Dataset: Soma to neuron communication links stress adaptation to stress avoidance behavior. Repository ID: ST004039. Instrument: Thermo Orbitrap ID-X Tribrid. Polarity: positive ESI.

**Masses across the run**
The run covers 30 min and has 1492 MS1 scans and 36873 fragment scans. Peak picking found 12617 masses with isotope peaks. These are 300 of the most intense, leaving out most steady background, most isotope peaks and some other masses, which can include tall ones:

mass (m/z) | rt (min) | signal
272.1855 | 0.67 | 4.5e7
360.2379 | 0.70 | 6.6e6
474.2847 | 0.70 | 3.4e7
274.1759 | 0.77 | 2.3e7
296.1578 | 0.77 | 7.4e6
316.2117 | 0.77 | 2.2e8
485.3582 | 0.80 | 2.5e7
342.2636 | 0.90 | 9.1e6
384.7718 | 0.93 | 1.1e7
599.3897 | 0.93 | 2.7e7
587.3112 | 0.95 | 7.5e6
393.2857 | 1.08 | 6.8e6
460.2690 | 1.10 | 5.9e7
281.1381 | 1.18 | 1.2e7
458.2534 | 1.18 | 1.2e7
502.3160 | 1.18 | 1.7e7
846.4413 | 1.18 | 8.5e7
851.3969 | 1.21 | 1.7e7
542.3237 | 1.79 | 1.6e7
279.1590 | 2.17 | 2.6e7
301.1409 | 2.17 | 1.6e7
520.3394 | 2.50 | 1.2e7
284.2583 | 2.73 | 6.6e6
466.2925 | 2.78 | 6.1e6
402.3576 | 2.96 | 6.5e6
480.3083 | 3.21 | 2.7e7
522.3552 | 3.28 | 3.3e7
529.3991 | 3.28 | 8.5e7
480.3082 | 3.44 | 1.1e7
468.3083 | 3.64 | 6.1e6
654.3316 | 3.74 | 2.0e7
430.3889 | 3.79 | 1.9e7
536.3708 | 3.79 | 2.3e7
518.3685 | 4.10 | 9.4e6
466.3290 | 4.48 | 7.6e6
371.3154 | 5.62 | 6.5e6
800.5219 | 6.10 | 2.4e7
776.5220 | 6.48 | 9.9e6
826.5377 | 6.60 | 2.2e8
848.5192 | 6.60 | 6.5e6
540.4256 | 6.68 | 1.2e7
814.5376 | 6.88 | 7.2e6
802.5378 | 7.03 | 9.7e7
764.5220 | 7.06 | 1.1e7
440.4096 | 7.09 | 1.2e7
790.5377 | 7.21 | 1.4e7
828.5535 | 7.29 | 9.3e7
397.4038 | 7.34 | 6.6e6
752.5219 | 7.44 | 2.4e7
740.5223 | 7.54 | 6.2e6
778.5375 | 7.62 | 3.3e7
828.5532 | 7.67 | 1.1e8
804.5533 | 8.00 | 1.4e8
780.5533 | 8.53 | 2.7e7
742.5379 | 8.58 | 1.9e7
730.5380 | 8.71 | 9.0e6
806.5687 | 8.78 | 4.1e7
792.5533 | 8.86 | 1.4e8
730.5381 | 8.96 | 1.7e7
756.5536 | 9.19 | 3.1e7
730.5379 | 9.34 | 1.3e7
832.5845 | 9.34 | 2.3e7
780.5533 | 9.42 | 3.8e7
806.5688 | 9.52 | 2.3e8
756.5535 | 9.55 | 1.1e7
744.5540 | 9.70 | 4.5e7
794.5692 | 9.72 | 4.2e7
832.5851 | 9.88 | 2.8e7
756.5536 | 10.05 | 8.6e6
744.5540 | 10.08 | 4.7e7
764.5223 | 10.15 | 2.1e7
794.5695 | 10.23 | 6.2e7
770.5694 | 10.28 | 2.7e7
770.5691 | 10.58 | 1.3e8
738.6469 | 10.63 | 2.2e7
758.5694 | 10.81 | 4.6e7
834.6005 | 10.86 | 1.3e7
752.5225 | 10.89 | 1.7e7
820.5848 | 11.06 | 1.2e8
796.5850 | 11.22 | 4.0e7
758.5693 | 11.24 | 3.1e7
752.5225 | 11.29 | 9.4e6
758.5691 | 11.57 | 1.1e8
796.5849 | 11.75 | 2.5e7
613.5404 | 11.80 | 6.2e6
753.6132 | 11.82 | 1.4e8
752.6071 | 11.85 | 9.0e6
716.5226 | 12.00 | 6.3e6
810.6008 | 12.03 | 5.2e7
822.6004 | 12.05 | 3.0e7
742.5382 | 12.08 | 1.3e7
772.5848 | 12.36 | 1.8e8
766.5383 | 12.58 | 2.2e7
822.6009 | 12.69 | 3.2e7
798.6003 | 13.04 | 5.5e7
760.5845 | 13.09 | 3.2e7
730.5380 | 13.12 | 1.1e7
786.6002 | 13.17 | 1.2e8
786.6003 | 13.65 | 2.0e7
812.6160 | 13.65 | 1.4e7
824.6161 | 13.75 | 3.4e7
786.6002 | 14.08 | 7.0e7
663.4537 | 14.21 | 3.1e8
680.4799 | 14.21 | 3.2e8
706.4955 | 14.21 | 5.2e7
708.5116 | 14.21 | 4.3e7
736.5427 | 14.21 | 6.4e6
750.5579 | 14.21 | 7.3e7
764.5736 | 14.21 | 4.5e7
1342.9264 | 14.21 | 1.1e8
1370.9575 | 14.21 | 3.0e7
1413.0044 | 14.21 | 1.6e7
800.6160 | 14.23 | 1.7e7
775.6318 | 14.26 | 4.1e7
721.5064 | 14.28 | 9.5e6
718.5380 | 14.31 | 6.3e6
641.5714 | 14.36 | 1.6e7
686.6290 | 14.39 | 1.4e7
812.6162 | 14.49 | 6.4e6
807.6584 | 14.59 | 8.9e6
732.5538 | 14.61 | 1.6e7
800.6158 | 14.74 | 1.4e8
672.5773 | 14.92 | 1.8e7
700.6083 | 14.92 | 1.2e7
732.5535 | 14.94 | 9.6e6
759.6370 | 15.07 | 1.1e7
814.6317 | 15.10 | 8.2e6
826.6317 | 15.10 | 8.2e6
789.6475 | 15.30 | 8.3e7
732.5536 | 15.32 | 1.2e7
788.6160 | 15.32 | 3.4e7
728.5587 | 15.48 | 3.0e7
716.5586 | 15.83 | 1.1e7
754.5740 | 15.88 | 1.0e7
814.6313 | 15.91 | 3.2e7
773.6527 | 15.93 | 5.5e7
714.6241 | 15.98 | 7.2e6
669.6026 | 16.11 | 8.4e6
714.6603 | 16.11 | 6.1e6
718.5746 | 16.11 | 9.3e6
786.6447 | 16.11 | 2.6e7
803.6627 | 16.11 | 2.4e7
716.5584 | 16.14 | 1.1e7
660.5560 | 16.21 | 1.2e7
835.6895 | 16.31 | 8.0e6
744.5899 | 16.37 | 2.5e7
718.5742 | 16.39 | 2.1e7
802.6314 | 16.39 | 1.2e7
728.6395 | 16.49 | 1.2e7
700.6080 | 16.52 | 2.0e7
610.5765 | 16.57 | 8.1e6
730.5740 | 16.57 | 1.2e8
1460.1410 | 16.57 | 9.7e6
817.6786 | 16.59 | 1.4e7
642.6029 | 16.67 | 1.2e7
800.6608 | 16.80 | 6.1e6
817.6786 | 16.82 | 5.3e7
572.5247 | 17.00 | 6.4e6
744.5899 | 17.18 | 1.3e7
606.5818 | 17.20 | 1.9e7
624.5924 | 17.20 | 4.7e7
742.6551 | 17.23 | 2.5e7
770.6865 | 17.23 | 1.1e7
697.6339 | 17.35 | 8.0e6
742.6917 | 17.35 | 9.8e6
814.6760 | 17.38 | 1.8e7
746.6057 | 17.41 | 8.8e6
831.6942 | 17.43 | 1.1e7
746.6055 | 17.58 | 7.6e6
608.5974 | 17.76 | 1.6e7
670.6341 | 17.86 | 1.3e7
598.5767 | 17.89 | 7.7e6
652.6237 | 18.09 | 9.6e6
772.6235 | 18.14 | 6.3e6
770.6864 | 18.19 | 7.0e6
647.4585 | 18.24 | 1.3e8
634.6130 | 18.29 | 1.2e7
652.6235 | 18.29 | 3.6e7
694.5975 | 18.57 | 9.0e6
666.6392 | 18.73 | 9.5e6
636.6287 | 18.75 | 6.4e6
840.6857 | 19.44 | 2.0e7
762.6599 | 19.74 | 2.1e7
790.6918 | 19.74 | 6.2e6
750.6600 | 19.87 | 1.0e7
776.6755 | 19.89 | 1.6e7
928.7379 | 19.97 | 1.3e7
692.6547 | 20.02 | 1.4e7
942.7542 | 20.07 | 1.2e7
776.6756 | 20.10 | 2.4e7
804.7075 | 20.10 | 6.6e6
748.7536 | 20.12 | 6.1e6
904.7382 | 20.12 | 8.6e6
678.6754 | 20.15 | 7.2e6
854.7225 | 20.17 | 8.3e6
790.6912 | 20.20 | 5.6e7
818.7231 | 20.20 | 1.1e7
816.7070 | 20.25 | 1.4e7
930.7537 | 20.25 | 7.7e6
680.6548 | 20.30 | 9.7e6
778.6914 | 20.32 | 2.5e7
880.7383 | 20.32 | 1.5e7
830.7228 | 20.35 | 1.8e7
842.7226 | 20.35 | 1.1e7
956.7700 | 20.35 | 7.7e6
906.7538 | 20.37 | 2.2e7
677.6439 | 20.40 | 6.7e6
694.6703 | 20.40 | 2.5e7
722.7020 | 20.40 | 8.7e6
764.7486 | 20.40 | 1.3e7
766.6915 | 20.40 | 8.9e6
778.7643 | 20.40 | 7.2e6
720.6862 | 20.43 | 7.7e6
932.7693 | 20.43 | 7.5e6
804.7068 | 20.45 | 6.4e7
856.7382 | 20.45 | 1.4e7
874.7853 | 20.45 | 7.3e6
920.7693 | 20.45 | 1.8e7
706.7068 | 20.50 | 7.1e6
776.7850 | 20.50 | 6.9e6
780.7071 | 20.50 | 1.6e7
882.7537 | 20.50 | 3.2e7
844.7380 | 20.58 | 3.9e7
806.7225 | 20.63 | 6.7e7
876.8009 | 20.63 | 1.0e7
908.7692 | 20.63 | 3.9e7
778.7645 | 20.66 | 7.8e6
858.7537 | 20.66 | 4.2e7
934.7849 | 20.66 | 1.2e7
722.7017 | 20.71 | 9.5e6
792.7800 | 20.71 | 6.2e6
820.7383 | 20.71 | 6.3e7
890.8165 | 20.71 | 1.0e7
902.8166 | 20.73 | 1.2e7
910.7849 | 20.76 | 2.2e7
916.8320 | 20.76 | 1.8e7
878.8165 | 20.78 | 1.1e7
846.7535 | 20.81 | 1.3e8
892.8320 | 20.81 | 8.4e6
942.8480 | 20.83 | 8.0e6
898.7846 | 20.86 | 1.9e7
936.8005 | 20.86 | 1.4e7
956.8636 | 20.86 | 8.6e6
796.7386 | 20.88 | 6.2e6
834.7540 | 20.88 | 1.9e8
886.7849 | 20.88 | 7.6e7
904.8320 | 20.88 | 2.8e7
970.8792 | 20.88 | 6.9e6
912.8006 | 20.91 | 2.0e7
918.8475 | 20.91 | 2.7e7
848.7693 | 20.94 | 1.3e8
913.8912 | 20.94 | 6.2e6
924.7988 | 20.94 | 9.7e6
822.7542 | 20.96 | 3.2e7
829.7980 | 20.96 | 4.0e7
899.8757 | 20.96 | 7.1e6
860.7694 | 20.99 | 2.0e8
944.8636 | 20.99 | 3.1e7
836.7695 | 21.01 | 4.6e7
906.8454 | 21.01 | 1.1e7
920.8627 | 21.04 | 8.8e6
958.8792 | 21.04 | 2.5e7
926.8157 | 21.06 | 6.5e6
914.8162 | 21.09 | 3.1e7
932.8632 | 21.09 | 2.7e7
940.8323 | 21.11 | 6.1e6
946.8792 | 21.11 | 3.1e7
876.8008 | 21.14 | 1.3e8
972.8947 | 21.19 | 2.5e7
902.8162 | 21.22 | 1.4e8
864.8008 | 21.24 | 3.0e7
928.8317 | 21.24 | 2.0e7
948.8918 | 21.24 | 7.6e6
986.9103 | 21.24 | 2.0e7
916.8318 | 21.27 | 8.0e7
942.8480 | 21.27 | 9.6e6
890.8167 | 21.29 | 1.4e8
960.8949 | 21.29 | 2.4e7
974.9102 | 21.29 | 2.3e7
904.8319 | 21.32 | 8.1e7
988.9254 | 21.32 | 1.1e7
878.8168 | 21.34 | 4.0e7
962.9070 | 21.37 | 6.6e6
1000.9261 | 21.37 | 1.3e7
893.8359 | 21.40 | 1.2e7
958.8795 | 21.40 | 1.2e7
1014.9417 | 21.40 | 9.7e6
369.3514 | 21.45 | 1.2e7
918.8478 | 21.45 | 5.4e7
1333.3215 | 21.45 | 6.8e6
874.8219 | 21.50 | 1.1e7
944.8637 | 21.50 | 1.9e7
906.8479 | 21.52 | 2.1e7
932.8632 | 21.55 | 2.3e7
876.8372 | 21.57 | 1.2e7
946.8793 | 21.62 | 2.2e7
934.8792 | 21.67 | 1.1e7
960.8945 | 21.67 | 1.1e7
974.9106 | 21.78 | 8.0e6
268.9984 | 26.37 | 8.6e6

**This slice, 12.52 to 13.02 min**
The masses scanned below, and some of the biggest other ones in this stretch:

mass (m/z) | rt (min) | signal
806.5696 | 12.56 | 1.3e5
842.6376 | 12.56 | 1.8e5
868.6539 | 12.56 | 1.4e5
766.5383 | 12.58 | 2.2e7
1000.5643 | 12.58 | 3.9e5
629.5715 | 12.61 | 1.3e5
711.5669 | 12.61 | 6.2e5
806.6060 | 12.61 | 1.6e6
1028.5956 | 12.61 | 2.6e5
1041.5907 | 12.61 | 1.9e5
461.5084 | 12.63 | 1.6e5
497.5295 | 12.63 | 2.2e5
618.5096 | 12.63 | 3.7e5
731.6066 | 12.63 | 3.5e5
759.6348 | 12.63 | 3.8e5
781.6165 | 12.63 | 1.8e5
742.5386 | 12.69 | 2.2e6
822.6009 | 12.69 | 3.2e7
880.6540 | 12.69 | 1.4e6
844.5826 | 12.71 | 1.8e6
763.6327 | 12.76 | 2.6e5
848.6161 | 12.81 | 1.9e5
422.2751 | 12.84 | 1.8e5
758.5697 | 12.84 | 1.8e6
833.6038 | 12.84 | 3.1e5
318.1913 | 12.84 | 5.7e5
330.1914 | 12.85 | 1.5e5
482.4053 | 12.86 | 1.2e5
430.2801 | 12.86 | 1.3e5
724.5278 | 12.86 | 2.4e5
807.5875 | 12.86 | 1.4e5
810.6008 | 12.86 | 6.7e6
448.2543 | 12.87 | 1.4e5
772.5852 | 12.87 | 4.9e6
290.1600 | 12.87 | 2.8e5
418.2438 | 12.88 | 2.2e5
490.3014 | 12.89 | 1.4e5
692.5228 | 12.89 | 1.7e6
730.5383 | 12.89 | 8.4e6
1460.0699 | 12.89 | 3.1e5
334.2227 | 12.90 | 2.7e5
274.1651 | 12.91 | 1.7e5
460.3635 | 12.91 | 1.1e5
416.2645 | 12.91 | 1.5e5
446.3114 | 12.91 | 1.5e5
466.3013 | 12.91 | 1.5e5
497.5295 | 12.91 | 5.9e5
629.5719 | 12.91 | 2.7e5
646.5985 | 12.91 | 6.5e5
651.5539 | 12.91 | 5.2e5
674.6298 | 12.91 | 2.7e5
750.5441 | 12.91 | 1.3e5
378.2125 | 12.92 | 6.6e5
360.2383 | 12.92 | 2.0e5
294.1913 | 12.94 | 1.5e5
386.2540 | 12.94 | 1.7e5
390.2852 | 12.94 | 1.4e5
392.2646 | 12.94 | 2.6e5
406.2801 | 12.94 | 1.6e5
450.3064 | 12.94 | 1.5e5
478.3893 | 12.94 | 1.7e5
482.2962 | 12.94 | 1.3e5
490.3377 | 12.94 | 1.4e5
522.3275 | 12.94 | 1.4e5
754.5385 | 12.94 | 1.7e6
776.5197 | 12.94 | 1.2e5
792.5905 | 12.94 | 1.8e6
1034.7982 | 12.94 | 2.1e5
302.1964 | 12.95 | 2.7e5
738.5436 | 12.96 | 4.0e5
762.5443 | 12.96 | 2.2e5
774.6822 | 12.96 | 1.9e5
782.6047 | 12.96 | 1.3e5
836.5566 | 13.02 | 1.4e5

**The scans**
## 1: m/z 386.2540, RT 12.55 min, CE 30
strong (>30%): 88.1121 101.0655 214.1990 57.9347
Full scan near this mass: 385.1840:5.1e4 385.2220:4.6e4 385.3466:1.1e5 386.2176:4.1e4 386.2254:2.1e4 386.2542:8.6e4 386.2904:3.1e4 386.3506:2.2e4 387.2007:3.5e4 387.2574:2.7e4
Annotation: Tentative composition C20H36NO6+. This scan alone may not settle the call. Much of the strong signal is not assigned to this ion. The spectrum may be mixed.

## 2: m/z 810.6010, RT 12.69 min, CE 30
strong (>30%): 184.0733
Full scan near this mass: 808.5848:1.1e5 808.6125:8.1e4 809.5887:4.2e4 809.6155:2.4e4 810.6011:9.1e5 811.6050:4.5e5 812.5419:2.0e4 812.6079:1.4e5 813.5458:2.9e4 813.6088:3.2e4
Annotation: Lipid PC 38:4 (C46H84NO8P, [M+H]+); chains and positions are not fixed.
Assigned peaks:
- m/z 184.0733 C5H15NO4P+

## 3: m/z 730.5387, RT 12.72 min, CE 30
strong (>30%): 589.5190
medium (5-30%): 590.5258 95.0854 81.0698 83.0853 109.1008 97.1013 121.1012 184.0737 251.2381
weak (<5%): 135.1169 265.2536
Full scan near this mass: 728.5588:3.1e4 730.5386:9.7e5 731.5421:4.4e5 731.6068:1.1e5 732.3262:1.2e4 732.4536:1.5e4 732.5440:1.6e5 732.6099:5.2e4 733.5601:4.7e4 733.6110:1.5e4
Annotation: The ion is C40H77NO8P+. Class: Glycerophospholipids.
Assigned peaks:
- m/z 590.5258 C34H73NO4P+
- m/z 589.5190 C38H69O4+
- m/z 184.0737 C5H15NO4P+
- m/z 135.1169 C10H15+
- m/z 121.1012 C9H13+
- m/z 109.1008 C8H13+
- m/z 97.1013 C7H13+
- m/z 95.0854 C7H11+
- m/z 83.0853 C6H11+
- m/z 81.0698 C6H9+

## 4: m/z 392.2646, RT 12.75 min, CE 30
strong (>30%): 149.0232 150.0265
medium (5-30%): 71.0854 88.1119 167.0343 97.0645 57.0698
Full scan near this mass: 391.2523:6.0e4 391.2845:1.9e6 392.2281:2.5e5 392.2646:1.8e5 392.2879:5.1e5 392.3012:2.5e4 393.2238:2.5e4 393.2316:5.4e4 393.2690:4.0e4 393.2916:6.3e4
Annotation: Tentative composition C19H38NO7+. This ion alone may not settle the call. The spectrum may be mixed.
Assigned peaks:
- m/z 167.0343 C8H7O4+
- m/z 149.0232 C8H5O3+
- m/z 97.0645 C6H9O+
- m/z 88.1119 C5H14N+
- m/z 71.0854 C5H11+
- m/z 57.0698 C4H9+

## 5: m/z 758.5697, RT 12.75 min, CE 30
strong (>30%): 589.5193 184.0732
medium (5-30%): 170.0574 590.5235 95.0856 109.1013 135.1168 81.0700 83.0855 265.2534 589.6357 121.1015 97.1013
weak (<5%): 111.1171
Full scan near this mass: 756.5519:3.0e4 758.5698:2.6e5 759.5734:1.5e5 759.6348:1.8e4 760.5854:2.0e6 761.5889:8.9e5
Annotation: C42H81NO8P+; most likely C42H80NO8P as [M+H]+. No structure assigned.
Assigned peaks:
- m/z 589.5193 C38H69O4+
- m/z 184.0732 C5H15NO4P+
- m/z 170.0574 C4H13NO4P+
- m/z 135.1168 C10H15+
- m/z 121.1015 C9H13+
- m/z 111.1171 C8H15+
- m/z 109.1013 C8H13+
- m/z 97.1013 C7H13+
- m/z 95.0856 C7H11+
- m/z 83.0855 C6H11+
- m/z 81.0700 C6H9+
Structure candidates for C42H80NO8P [M+H]+, most likely first:
- 0.08 CCCCCCCC=CCCCCCCCC(=O)OCC(COP(=O)(O)OCCN(C)C)OC(=O)CCCCCCCC=CCCCCCCCC (in silico)
- 0.04 PE-NMe2(20:2(11Z,14Z)/15:0), CCCCCC=CCC=CCCCCCCCCCC(=O)OCC(COP(=O)(O)OCCN(C)C)OC(=O)CCCCCCCCCCCCCC
- 0.03 CCCCCCCC=CCCCCCCCC(=O)OC(COC(=O)CCCCCCCC=CCCCCCCCC)COP(=O)(O)OCCN(C)C (in silico)
- 0.85 none of these

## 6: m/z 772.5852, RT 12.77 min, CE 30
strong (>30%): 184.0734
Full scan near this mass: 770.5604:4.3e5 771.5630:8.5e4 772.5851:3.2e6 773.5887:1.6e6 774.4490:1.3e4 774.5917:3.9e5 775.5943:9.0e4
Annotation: C43H83NO8P+; most likely C43H82NO8P as [M+H]+. No structure assigned. Class: Glycerophospholipids.
Assigned peaks:
- m/z 184.0734 C5H15NO4P+

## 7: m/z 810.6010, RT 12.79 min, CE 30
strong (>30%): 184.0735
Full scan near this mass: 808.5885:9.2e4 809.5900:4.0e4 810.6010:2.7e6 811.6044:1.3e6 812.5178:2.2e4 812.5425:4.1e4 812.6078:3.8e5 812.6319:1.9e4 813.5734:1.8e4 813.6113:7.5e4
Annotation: C46H85NO8P+; most likely C46H84NO8P as [M+H]+. No structure assigned. Class: Glycerophospholipids.
Assigned peaks:
- m/z 184.0735 C5H15NO4P+

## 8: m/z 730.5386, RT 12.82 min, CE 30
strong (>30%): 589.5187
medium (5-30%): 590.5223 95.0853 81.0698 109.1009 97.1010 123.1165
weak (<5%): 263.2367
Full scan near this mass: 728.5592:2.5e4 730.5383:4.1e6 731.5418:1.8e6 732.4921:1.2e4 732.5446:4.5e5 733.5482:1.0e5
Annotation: [M+H]+ of PE 35:2, C40H76NO8P (rule-based lipid annotation).
Assigned peaks:
- m/z 589.5187 C38H69O4+
- m/z 263.2367 C18H31O+
- m/z 123.1165 C9H15+
- m/z 109.1009 C8H13+
- m/z 97.1010 C7H13+
- m/z 95.0853 C7H11+
- m/z 81.0698 C6H9+

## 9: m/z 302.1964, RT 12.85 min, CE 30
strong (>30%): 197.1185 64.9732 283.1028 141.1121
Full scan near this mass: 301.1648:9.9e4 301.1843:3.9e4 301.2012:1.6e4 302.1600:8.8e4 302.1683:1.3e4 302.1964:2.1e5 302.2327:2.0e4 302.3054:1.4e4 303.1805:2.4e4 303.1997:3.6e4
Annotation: Tentative composition C15H28NO5+. This scan alone may not settle the call. Much of the strong signal is not assigned to this ion.

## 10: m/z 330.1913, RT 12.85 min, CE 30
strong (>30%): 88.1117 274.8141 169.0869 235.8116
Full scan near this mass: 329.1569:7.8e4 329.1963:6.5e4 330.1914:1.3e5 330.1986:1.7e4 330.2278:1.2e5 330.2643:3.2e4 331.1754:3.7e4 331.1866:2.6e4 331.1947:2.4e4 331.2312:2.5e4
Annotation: Tentative composition C16H28NO6+. This scan alone may not settle the call. The spectrum may be mixed.

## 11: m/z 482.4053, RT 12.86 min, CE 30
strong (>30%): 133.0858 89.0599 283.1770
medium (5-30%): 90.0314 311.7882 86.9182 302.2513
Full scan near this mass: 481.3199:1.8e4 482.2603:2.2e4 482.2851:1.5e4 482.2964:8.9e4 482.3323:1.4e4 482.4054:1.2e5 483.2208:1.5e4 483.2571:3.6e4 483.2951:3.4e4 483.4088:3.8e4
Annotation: C25H56NO7+; most likely C25H52O7 as [M+NH4]+. No structure assigned.

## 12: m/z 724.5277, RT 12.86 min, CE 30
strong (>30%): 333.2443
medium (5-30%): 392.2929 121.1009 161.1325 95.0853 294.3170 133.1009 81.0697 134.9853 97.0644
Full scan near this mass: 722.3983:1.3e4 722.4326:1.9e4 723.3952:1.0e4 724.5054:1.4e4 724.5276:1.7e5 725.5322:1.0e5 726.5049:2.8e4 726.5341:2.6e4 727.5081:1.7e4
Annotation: The ion is C41H75NO7P+. Class: Glycerophospholipids.
Assigned peaks:
- m/z 392.2929 C20H43NO4P+
- m/z 333.2443 C24H31N+•
- m/z 161.1325 C12H17+
- m/z 133.1009 C10H13+
- m/z 121.1009 C9H13+
- m/z 97.0644 C6H9O+
- m/z 95.0853 C7H11+
- m/z 81.0697 C6H9+

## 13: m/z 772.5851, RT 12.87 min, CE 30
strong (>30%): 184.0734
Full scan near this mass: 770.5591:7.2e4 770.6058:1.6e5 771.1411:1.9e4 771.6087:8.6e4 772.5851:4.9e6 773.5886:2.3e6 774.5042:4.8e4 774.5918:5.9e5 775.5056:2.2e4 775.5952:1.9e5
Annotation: C43H83NO8P+; most likely C43H82NO8P as [M+H]+. No structure assigned. Class: Glycerophospholipids.
Assigned peaks:
- m/z 184.0734 C5H15NO4P+

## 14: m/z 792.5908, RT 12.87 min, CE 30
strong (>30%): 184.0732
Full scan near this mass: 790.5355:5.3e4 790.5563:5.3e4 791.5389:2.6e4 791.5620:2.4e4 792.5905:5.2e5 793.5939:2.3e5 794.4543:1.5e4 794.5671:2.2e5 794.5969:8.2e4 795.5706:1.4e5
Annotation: Likely the lipid PC O-38:6 (C46H82NO7P, [M+H]+).
Assigned peaks:
- m/z 184.0732 C5H15NO4P+

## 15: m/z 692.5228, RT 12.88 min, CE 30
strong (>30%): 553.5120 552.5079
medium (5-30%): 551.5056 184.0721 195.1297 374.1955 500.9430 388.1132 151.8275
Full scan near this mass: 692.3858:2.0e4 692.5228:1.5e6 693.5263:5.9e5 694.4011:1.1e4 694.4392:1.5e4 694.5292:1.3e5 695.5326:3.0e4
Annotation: The ion is C37H75NO8P+.

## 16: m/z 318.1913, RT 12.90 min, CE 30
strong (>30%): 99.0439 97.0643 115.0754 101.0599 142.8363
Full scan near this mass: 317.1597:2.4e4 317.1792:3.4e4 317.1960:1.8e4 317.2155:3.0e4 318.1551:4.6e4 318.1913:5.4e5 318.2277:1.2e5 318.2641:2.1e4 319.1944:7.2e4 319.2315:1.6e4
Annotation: Tentative composition C15H28NO6+.
Assigned peaks:
- m/z 115.0754 C6H11O2+
- m/z 101.0599 C5H9O2+
- m/z 99.0439 C5H7O2+
- m/z 97.0643 C6H9O+

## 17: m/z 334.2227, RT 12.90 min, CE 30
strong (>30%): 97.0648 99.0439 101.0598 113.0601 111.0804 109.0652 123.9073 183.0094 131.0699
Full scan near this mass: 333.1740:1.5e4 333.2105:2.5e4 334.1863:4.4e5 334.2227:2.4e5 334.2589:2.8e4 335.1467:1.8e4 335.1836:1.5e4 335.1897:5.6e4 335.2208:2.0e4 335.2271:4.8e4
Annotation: The ion is C16H32NO6+.
Assigned peaks:
- m/z 131.0699 C6H11O3+
- m/z 113.0601 C6H9O2+
- m/z 111.0804 C7H11O+
- m/z 109.0652 C7H9O+
- m/z 101.0598 C5H9O2+
- m/z 99.0439 C5H7O2+
- m/z 97.0648 C6H9O+

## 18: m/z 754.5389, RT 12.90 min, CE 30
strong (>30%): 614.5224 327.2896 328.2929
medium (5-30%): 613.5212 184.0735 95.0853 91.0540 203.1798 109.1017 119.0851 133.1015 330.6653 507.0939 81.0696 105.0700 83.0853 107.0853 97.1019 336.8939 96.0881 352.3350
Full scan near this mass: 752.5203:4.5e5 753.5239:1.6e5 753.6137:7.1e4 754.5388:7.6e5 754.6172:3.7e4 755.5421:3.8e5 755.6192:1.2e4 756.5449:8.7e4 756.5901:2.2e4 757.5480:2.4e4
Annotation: The ion is C42H77NO8P+.

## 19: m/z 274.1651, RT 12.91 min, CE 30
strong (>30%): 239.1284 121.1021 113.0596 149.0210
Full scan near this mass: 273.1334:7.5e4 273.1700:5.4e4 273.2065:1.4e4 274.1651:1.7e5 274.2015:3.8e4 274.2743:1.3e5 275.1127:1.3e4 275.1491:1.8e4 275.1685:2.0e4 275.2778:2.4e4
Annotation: Tentative composition C13H24NO5+. This scan alone may not settle the call. The spectrum may be mixed.

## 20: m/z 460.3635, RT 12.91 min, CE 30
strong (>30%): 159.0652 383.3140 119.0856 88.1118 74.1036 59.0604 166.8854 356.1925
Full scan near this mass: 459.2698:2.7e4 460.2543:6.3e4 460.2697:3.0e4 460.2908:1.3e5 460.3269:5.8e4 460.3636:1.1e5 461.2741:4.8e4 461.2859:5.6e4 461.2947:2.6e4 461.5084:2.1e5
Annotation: The ion is C25H50NO6+. Class: Glycerolipids.
Assigned peaks:
- m/z 383.3140 C23H43O4+
- m/z 159.0652 C7H11O4+
- m/z 119.0856 C9H11+

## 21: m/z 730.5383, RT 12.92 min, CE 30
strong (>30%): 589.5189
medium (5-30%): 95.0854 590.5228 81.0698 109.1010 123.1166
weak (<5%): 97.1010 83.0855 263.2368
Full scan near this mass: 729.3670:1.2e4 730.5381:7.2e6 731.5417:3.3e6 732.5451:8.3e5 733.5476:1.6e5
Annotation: [M+H]+ of PE 35:2, C40H76NO8P (rule-based lipid annotation).
Assigned peaks:
- m/z 589.5189 C38H69O4+
- m/z 263.2368 C18H31O+
- m/z 123.1166 C9H15+
- m/z 109.1010 C8H13+
- m/z 97.1010 C7H13+
- m/z 95.0854 C7H11+
- m/z 83.0855 C6H11+
- m/z 81.0698 C6H9+

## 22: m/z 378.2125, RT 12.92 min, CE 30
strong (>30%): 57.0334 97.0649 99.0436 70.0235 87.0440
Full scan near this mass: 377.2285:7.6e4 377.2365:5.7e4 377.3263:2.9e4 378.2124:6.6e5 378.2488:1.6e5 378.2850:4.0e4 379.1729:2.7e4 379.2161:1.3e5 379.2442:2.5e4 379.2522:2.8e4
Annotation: C17H32NO8+; most likely C17H28O8 as [M+NH4]+. No structure assigned. This scan alone may not settle the call.
Assigned peaks:
- m/z 99.0436 C5H7O2+
- m/z 97.0649 C6H9O+
- m/z 87.0440 C4H7O2+
- m/z 57.0334 C3H5O+
Structure candidates for C17H28O8 [M+NH4]+, most likely first:
- 0.34 C(OCC(COCC1CO1)(COCC1CO1)COCC1CO1)C1CO1
- 0.05 CCC(=O)OCC(COC(=O)CC)(COC(=O)CC)COC(=O)CC
- 0.61 none of these

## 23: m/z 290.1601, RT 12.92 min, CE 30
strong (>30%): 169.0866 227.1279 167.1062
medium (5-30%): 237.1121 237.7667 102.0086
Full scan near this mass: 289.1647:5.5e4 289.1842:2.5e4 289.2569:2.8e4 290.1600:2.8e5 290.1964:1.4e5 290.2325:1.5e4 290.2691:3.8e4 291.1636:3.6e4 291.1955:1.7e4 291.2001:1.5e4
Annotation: The ion is C13H24NO6+. This scan alone may not settle the call.
Assigned peaks:
- m/z 237.1121 C13H17O4+
- m/z 227.1279 C12H19O4+
- m/z 169.0866 C9H13O3+
- m/z 167.1062 C10H15O2+

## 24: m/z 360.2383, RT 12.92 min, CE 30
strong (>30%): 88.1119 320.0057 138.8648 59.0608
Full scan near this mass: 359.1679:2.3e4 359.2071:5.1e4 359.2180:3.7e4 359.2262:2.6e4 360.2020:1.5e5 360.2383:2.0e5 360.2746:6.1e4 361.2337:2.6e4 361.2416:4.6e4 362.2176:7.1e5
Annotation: Tentative composition C18H34NO6+. This ion alone may not settle the call. Much of the strong signal is not assigned to this ion. The spectrum may be mixed.

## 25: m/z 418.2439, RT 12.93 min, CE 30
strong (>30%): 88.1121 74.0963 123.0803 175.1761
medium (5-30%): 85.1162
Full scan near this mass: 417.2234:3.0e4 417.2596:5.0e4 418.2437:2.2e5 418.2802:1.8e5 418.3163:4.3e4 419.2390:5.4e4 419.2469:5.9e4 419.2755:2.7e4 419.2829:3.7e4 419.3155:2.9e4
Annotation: Tentative composition C20H36NO8+. This scan alone may not settle the call. The spectrum may be mixed.
Assigned peaks:
- m/z 123.0803 C8H11O+
- m/z 88.1121 C5H14N+
- m/z 74.0963 C4H12N+

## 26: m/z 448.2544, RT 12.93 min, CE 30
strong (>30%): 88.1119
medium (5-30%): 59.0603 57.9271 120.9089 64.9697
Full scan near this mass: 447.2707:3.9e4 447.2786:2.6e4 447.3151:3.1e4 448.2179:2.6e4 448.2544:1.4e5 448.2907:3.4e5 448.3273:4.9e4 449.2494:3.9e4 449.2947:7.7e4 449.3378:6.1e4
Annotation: By mass alone: 88.1119 C5H14N+, 59.0603 C2H7N2+. The spectrum may be mixed.

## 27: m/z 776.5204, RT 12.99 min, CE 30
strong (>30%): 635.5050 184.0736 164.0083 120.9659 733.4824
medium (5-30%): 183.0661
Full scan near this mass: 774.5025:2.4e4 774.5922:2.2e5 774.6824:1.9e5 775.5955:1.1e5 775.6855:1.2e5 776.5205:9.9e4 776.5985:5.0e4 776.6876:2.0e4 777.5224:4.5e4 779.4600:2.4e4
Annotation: Tentative composition C42H76NNaO8P+.

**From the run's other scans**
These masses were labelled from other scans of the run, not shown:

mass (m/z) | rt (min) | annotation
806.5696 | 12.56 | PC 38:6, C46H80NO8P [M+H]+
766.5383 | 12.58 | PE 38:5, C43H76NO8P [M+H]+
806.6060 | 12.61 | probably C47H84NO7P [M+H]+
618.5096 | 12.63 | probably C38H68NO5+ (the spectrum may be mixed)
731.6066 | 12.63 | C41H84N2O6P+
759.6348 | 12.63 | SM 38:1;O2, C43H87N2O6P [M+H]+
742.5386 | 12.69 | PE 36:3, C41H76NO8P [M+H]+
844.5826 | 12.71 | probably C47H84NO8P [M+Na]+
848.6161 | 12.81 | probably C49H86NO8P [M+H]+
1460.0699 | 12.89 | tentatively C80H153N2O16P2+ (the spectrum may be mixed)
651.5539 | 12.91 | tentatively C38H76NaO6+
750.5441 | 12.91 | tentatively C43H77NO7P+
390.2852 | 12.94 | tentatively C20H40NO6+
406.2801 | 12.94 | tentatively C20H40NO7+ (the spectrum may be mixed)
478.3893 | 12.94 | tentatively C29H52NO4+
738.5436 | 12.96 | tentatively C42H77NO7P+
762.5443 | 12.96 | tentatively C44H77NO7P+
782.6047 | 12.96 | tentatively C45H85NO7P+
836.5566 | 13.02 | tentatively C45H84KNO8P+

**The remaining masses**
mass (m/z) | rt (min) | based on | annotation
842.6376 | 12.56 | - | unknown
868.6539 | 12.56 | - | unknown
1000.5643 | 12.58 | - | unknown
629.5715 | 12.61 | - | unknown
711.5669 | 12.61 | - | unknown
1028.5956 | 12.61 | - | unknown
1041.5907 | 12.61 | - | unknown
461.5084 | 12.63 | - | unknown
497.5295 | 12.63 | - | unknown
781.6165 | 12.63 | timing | probably [M+Na]+ of the molecule that gives 759.6348 (SM 38:1;O2)
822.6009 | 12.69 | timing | probably [M+H]+ of the molecule that gives 844.5826 (C47H84NO8P)
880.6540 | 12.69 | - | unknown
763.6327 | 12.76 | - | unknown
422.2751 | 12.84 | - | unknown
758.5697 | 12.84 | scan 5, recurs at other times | probably C42H80NO8P [M+H]+ (perhaps background, or a peak's tail)
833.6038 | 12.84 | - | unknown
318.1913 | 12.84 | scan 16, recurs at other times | tentatively C15H28NO6+ (perhaps background, or a peak's tail)
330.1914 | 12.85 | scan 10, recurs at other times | tentatively C16H28NO6+ (the spectrum may be mixed) (perhaps background, or a peak's tail)
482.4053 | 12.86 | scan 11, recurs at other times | probably C25H52O7 [M+NH4]+ (perhaps background, or a peak's tail)
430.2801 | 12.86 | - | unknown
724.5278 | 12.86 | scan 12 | C41H75NO7P+
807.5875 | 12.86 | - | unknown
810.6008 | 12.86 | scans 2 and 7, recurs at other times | PC 38:4, C46H84NO8P [M+H]+ (perhaps background, or a peak's tail)
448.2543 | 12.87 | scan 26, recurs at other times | unknown (perhaps background, or a peak's tail)
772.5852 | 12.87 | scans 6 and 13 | probably C43H82NO8P [M+H]+
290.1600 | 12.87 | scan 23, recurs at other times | probably C13H24NO6+ (perhaps background, or a peak's tail)
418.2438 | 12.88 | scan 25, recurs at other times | tentatively C20H36NO8+ (the spectrum may be mixed) (perhaps background, or a peak's tail)
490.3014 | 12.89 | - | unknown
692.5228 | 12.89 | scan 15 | probably C37H75NO8P+
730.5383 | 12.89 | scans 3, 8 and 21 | PE 35:2, C40H76NO8P [M+H]+
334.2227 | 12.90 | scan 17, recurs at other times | C16H32NO6+ (perhaps background, or a peak's tail)
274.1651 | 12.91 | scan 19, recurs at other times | tentatively C13H24NO5+ (the spectrum may be mixed) (perhaps background, or a peak's tail)
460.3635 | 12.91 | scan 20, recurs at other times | C25H50NO6+ (perhaps background, or a peak's tail)
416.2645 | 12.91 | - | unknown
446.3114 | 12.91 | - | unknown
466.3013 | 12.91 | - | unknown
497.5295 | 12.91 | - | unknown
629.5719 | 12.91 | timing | probably [M+H]+ of the molecule that gives 651.5539 (tentatively C38H76O6)
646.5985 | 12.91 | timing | probably [M+NH4]+ of the molecule that gives 651.5539 (tentatively C38H76O6)
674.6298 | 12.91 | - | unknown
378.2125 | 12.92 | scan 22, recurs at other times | probably C17H28O8 [M+NH4]+ (perhaps background, or a peak's tail)
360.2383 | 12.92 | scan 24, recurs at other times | tentatively C18H34NO6+ (the spectrum may be mixed) (perhaps background, or a peak's tail)
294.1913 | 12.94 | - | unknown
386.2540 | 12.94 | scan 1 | tentatively C20H36NO6+ (the spectrum may be mixed)
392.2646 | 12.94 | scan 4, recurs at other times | tentatively C19H38NO7+ (the spectrum may be mixed) (perhaps background, or a peak's tail)
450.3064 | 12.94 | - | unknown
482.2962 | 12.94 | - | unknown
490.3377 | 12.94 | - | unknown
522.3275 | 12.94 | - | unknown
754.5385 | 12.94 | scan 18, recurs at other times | probably C42H77NO8P+ (perhaps background, or a peak's tail)
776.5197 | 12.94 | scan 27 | tentatively C42H76NNaO8P+
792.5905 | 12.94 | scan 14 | likely PC O-38:6, C46H82NO7P [M+H]+
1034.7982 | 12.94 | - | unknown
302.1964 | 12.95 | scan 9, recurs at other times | tentatively C15H28NO5+ (the spectrum may be mixed) (perhaps background, or a peak's tail)
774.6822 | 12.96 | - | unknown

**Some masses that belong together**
- At 12.63 min, 2 masses probably come from one molecule, SM 38:1;O2 (C43H87N2O6P): 759.6348 [M+H]+ and 781.6165 [M+Na]+.
- At 12.71 min, 2 masses probably come from one molecule, C47H84NO8P: 844.5826 [M+Na]+ and 822.6009 [M+H]+.
- At 12.91 min, 3 masses probably come from one molecule, C38H76O6: 651.5539 [M+Na]+, 629.5719 [M+H]+ and 646.5985 [M+NH4]+.